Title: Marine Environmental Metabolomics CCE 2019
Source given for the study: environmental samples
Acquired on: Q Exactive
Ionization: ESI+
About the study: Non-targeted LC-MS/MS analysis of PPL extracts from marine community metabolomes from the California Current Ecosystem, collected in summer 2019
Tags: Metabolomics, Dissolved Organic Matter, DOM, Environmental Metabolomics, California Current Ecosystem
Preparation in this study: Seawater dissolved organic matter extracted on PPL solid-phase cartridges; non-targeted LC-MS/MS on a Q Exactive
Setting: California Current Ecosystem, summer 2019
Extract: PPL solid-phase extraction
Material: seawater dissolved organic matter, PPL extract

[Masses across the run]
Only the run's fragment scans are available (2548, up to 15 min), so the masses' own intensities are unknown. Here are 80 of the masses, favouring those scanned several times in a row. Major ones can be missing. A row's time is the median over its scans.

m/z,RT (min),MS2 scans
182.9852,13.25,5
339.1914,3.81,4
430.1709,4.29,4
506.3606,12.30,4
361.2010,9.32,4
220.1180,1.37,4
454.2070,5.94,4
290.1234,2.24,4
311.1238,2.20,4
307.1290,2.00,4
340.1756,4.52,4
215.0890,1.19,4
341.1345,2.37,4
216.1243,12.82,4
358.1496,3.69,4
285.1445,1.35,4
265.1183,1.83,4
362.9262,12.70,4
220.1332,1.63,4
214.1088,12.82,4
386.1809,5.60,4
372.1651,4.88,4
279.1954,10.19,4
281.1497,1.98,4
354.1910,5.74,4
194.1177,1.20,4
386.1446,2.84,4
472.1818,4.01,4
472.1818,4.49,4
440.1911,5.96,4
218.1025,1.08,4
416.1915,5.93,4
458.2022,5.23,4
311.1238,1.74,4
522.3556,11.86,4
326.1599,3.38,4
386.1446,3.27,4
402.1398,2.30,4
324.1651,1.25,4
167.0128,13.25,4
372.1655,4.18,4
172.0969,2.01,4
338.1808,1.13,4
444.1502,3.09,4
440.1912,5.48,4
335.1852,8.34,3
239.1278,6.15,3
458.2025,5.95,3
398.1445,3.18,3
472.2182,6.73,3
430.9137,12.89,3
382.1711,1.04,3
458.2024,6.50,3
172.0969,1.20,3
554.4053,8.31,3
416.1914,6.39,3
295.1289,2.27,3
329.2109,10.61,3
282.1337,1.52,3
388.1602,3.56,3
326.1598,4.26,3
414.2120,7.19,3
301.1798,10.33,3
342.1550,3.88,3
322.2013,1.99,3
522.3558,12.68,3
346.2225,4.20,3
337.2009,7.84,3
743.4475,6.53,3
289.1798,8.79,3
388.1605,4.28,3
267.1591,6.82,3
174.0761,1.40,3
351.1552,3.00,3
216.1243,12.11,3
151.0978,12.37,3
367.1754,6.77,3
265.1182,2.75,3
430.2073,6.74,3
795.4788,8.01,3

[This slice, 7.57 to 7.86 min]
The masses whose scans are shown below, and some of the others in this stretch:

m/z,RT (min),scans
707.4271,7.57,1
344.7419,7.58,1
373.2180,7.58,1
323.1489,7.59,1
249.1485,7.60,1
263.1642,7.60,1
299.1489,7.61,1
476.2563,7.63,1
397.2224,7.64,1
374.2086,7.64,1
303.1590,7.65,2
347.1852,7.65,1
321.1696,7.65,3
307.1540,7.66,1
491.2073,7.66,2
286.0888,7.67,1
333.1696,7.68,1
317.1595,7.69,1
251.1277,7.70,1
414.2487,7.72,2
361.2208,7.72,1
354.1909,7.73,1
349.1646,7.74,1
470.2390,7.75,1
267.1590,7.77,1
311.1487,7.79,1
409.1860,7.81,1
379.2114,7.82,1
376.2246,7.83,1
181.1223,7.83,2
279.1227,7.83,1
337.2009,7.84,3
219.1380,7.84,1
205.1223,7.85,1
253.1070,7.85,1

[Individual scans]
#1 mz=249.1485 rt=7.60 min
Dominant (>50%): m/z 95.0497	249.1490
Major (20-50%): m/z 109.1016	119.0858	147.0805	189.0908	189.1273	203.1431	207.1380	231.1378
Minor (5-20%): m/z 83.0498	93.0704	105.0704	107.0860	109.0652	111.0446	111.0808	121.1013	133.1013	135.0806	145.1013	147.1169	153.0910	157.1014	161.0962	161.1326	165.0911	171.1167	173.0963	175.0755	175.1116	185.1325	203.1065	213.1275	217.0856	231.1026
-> C15H21O3+; most likely C15H20O3 as [M+H]+. No structure assigned.
Annotated peaks: 83.0498 C5H7O+; 93.0704 C7H9+; 95.0497 C6H7O+; 105.0704 C8H9+; 107.0860 C8H11+; 109.0652 C7H9O+; 109.1016 C8H13+; 111.0446 C6H7O2+; 111.0808 C7H11O+; 119.0858 C9H11+; 121.1013 C9H13+; 135.0806 C9H11O+; 147.0805 C10H11O+; 147.1169 C11H15+; 153.0910 C9H13O2+; 157.1014 C12H13+; 161.0962 C11H13O+; 161.1326 C12H17+; 165.0911 C10H13O2+; 171.1167 C13H15+; 173.0963 C12H13O+; 175.0755 C11H11O2+; 175.1116 C12H15O+; 185.1325 C14H17+; 189.0908 C12H13O2+; 189.1273 C13H17O+; 203.1065 C13H15O2+; 203.1431 C14H19O+; 207.1380 C13H19O2+; 213.1275 C15H17O+; 231.1378 C15H19O2+; 249.1490 C15H21O3+ precursor

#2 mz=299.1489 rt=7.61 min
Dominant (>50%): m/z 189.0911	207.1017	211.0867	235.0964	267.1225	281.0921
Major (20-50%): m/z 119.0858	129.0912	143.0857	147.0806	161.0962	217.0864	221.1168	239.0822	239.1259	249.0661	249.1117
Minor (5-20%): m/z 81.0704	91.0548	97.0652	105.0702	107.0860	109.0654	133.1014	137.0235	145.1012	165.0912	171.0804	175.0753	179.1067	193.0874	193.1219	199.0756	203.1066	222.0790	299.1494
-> Ion formula probably C15H23O6+.
Annotated peaks: 81.0704 C6H9+; 91.0548 C7H7+; 97.0652 C6H9O+; 105.0702 C8H9+; 107.0860 C8H11+; 109.0654 C7H9O+; 119.0858 C9H11+; 129.0912 C7H13O2+; 137.0235 C7H5O3+; 143.0857 C11H11+; 147.0806 C10H11O+; 161.0962 C11H13O+; 165.0912 C10H13O2+; 171.0804 C12H11O+; 179.1067 C11H15O2+; 189.0911 C12H13O2+; 193.0874 C11H13O3+; 199.0756 C13H11O2+; 203.1066 C13H15O2+; 207.1017 C12H15O3+; 217.0864 C13H13O3+; 235.0964 C13H15O4+; 267.1225 C14H19O5+; 299.1494 C15H23O6+ precursor

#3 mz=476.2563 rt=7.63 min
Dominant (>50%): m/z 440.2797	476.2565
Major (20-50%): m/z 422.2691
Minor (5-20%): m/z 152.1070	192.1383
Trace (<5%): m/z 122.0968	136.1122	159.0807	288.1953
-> Precursor loses HCl to 440.2797. By mass alone: 152.1070 C9H14NO+. Formula: undetermined. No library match.

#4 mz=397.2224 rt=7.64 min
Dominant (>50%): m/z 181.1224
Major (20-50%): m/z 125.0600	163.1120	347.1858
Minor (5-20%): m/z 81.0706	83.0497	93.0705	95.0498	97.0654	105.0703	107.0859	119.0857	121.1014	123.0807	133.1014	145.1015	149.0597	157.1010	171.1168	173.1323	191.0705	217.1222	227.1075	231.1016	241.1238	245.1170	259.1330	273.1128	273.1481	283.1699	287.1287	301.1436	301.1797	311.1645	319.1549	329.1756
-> Ion formula probably C21H33O7+.
Annotated peaks: 81.0706 C6H9+; 83.0497 C5H7O+; 93.0705 C7H9+; 95.0498 C6H7O+; 97.0654 C6H9O+; 105.0703 C8H9+; 107.0859 C8H11+; 119.0857 C9H11+; 121.1014 C9H13+; 123.0807 C8H11O+; 125.0600 C7H9O2+; 149.0597 C9H9O2+; 157.1010 C12H13+; 163.1120 C11H15O+; 171.1168 C13H15+; 173.1323 C13H17+; 181.1224 C11H17O2+; 191.0705 C11H11O3+; 217.1222 C14H17O2+; 283.1699 C19H23O2+; 301.1436 C18H21O4+; 301.1797 C19H25O3+; 311.1645 C20H23O3+; 319.1549 C18H23O5+; 329.1756 C20H25O4+; 347.1858 C20H27O5+

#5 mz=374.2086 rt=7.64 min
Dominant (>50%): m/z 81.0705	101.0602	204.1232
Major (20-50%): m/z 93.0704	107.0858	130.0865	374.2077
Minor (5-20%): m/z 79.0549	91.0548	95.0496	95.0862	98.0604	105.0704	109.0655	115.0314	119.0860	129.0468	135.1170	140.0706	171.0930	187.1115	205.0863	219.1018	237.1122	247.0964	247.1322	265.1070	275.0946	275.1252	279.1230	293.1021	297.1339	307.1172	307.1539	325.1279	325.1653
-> By mass alone: 140.0706 C7H10NO2+, 135.1170 C10H15+, 130.0865 C6H12NO2+, 119.0860 C9H11+, 109.0655 C7H9O+, 107.0858 C8H11+, 105.0704 C8H9+, 101.0602 C5H9O2+, 98.0604 C5H8NO+, 95.0862 C7H11+, 95.0496 C6H7O+, 93.0704 C7H9+, 91.0548 C7H7+, 81.0705 C6H9+, 79.0549 C6H7+. Formula: undetermined. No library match.

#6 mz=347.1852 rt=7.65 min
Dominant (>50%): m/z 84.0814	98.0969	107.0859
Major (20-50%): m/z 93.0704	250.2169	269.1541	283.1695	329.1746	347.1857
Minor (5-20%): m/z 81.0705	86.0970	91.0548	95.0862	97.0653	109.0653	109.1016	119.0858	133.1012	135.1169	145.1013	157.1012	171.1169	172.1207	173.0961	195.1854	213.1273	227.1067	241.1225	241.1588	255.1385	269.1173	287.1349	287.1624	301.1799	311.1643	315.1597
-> Precursor loses H2O to 329.1746, 2 H2O to 311.1643, CH2O2 to 301.1799, CH2O2 + H2O to 283.1695. By mass alone: 171.1169 C13H15+, 157.1012 C12H13+, 135.1169 C10H15+, 119.0858 C9H11+, 109.1016 C8H13+, 109.0653 C7H9O+, 107.0859 C8H11+, 98.0969 C6H12N+, 97.0653 C6H9O+, 95.0862 C7H11+, 93.0704 C7H9+, 91.0548 C7H7+, 86.0970 C5H12N+, 84.0814 C5H10N+, 81.0705 C6H9+. Formula: undetermined. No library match.

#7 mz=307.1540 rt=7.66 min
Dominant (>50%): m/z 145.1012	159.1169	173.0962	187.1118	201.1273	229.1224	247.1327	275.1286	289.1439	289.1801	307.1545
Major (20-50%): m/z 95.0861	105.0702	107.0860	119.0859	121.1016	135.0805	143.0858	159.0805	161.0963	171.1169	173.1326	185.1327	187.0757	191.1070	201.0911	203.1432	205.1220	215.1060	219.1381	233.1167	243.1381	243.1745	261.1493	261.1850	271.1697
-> Ion formula C17H23O5+; adduct and structure open.
Annotated peaks: 95.0861 C7H11+; 105.0702 C8H9+; 107.0860 C8H11+; 119.0859 C9H11+; 121.1016 C9H13+; 135.0805 C9H11O+; 143.0858 C11H11+; 159.0805 C11H11O+; 159.1169 C12H15+; 161.0963 C11H13O+; 171.1169 C13H15+; 173.0962 C12H13O+; 173.1326 C13H17+; 185.1327 C14H17+; 187.0757 C12H11O2+; 187.1118 C13H15O+; 191.1070 C12H15O2+; 201.0911 C13H13O2+; 201.1273 C14H17O+; 203.1432 C14H19O+; 205.1220 C13H17O2+; 219.1381 C14H19O2+; 229.1224 C15H17O2+; 243.1381 C16H19O2+; 247.1327 C15H19O3+; 261.1493 C16H21O3+; 275.1286 C16H19O4+; 289.1439 C17H21O4+; 307.1545 C17H23O5+ precursor

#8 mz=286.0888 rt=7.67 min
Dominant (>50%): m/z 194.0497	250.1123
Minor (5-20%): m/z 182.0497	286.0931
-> C11H17ClN5S+; most likely C11H16ClN5S as [M+H]+. No structure assigned.
Annotated peaks: 182.0497 C6H8N5S+; 194.0497 C7H8N5S+; 250.1123 C11H16N5S+

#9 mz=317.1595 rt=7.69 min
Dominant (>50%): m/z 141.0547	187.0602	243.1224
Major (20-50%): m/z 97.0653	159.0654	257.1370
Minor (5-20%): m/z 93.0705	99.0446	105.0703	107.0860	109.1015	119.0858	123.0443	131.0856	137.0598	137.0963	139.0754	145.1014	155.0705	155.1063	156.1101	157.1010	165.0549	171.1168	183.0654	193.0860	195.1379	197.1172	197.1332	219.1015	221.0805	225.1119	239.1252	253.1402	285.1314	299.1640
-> C15H25O7+; most likely C15H24O7 as [M+H]+. No structure assigned.
Annotated peaks: 93.0705 C7H9+; 97.0653 C6H9O+; 99.0446 C5H7O2+; 105.0703 C8H9+; 107.0860 C8H11+; 109.1015 C8H13+; 119.0858 C9H11+; 123.0443 C7H7O2+; 131.0856 C10H11+; 137.0598 C8H9O2+; 137.0963 C9H13O+; 139.0754 C8H11O2+; 141.0547 C7H9O3+; 155.0705 C8H11O3+; 155.1063 C9H15O2+; 157.1010 C12H13+; 159.0654 C7H11O4+; 165.0549 C9H9O3+; 171.1168 C13H15+; 183.0654 C9H11O4+; 187.0602 C8H11O5+; 195.1379 C12H19O2+; 197.1172 C11H17O3+; 219.1015 C13H15O3+; 221.0805 C12H13O4+; 225.1119 C12H17O4+; 243.1224 C12H19O5+

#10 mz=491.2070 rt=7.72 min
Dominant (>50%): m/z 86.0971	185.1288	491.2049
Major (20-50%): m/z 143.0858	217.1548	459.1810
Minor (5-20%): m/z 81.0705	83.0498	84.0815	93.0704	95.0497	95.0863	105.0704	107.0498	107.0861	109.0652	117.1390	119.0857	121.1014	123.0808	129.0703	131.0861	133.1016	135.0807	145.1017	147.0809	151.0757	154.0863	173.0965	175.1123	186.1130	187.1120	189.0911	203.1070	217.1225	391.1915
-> Precursor loses CH4O to 459.1810. By mass alone: 154.0863 C8H12NO2+, 143.0858 C11H11+, 135.0807 C9H11O+, 131.0861 C10H11+, 129.0703 C10H9+, 123.0808 C8H11O+, 121.1014 C9H13+, 119.0857 C9H11+, 117.1390 C6H17N2+, 109.0652 C7H9O+, 107.0861 C8H11+, 107.0498 C7H7O+, 105.0704 C8H9+, 95.0863 C7H11+, 95.0497 C6H7O+, 93.0704 C7H9+, 86.0971 C5H12N+, 84.0815 C5H10N+, 83.0498 C5H7O+, 81.0705 C6H9+. Ranked ion formulas (unconfirmed): C22H31N6O5S+, score 0.15. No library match.

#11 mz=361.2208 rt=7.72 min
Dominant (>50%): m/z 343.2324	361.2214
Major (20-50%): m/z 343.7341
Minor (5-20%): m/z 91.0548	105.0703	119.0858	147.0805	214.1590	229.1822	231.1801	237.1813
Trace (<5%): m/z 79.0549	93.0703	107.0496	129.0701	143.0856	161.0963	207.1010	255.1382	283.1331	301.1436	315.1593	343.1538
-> By mass alone: 147.0805 C10H11O+, 119.0858 C9H11+, 105.0703 C8H9+, 91.0548 C7H7+. Formula: undetermined. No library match.

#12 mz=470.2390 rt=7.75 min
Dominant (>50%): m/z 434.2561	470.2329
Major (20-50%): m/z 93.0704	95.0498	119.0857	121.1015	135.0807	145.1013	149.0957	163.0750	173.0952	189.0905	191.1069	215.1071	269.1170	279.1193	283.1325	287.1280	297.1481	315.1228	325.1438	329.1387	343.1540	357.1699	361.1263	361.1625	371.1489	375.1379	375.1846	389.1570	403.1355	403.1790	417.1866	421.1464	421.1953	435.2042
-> Precursor loses H2O + NH3 to 435.2042. By mass alone: 135.0807 C9H11O+, 121.1015 C9H13+, 119.0857 C9H11+, 95.0498 C6H7O+, 93.0704 C7H9+. Formula: undetermined. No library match.

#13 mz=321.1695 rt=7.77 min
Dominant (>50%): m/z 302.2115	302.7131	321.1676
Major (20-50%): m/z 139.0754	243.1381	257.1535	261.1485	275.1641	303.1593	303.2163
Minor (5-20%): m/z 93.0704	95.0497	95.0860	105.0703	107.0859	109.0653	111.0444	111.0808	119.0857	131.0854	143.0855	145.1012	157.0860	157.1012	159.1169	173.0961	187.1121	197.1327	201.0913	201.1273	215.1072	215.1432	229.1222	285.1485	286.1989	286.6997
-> Precursor loses H2O to 303.1593, CH2O2 to 275.1641, C2H4O2 to 261.1485, CH2O2 + H2O to 257.1535. By mass alone: 173.0961 C12H13O+, 159.1169 C12H15+, 157.1012 C12H13+, 157.0860 C8H13O3+, 143.0855 C11H11+, 131.0854 C10H11+, 119.0857 C9H11+, 111.0808 C7H11O+, 111.0444 C6H7O2+, 109.0653 C7H9O+, 107.0859 C8H11+, 105.0703 C8H9+, 95.0860 C7H11+, 95.0497 C6H7O+, 93.0704 C7H9+. Formula: undetermined. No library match.

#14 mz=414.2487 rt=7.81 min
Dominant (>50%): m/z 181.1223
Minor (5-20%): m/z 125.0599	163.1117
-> C21H36NO7+; most likely C21H32O7 as [M+NH4]+. No structure assigned.
Annotated peaks: 125.0599 C7H9O2+; 163.1117 C11H15O+; 181.1223 C11H17O2+

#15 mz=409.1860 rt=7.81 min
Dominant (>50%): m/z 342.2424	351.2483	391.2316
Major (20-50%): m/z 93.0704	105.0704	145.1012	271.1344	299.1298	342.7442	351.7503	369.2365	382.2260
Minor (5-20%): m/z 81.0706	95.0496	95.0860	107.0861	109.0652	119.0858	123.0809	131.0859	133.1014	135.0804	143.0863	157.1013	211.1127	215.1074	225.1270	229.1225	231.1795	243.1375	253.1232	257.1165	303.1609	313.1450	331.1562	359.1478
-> Ion formula C21H29O8+; adduct and structure open. This scan alone may not settle the call.

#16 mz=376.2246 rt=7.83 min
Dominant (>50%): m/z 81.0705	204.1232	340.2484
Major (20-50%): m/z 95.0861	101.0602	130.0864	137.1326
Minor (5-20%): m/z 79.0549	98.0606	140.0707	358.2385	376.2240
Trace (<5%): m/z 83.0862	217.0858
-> Precursor loses HCl to 340.2484. By mass alone: 140.0707 C7H10NO2+, 137.1326 C10H17+, 130.0864 C6H12NO2+, 101.0602 C5H9O2+, 98.0606 C5H8NO+, 95.0861 C7H11+, 81.0705 C6H9+, 79.0549 C6H7+. Formula: undetermined. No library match.

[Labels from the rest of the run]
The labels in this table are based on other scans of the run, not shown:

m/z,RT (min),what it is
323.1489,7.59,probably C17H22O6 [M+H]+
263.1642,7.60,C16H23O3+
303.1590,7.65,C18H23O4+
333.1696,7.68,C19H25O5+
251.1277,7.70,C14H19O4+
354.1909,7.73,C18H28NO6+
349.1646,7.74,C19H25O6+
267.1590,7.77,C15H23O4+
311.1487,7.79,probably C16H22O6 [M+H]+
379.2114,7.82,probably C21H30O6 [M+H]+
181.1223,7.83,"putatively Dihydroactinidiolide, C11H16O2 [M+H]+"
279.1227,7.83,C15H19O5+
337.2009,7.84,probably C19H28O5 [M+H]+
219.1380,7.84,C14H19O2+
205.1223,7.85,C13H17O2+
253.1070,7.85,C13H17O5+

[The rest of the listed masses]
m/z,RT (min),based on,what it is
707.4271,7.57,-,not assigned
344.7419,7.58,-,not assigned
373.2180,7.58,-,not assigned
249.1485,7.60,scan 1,probably C15H20O3 [M+H]+
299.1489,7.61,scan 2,tentatively C15H23O6+
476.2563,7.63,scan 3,not assigned
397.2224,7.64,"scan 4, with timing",probably [M+H]+ of the molecule that gives 414.2487 (C21H32O7)
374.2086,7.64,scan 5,not assigned
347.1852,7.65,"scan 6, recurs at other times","not assigned (perhaps background, or a peak's tail)"
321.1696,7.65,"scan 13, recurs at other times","not assigned (perhaps background, or a peak's tail)"
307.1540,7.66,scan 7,C17H23O5+
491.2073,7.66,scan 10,not assigned
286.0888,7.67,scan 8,probably C11H16ClN5S [M+H]+
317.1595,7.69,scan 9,probably C15H24O7 [M+H]+
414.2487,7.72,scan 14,probably C21H32O7 [M+NH4]+
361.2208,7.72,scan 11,not assigned
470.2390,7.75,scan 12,not assigned
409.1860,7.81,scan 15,probably C21H29O8+
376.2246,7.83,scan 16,not assigned

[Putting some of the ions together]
- At 7.72 min, 2 masses probably come from one molecule, C21H32O7: 414.2487 [M+NH4]+ and 397.2224 [M+H]+.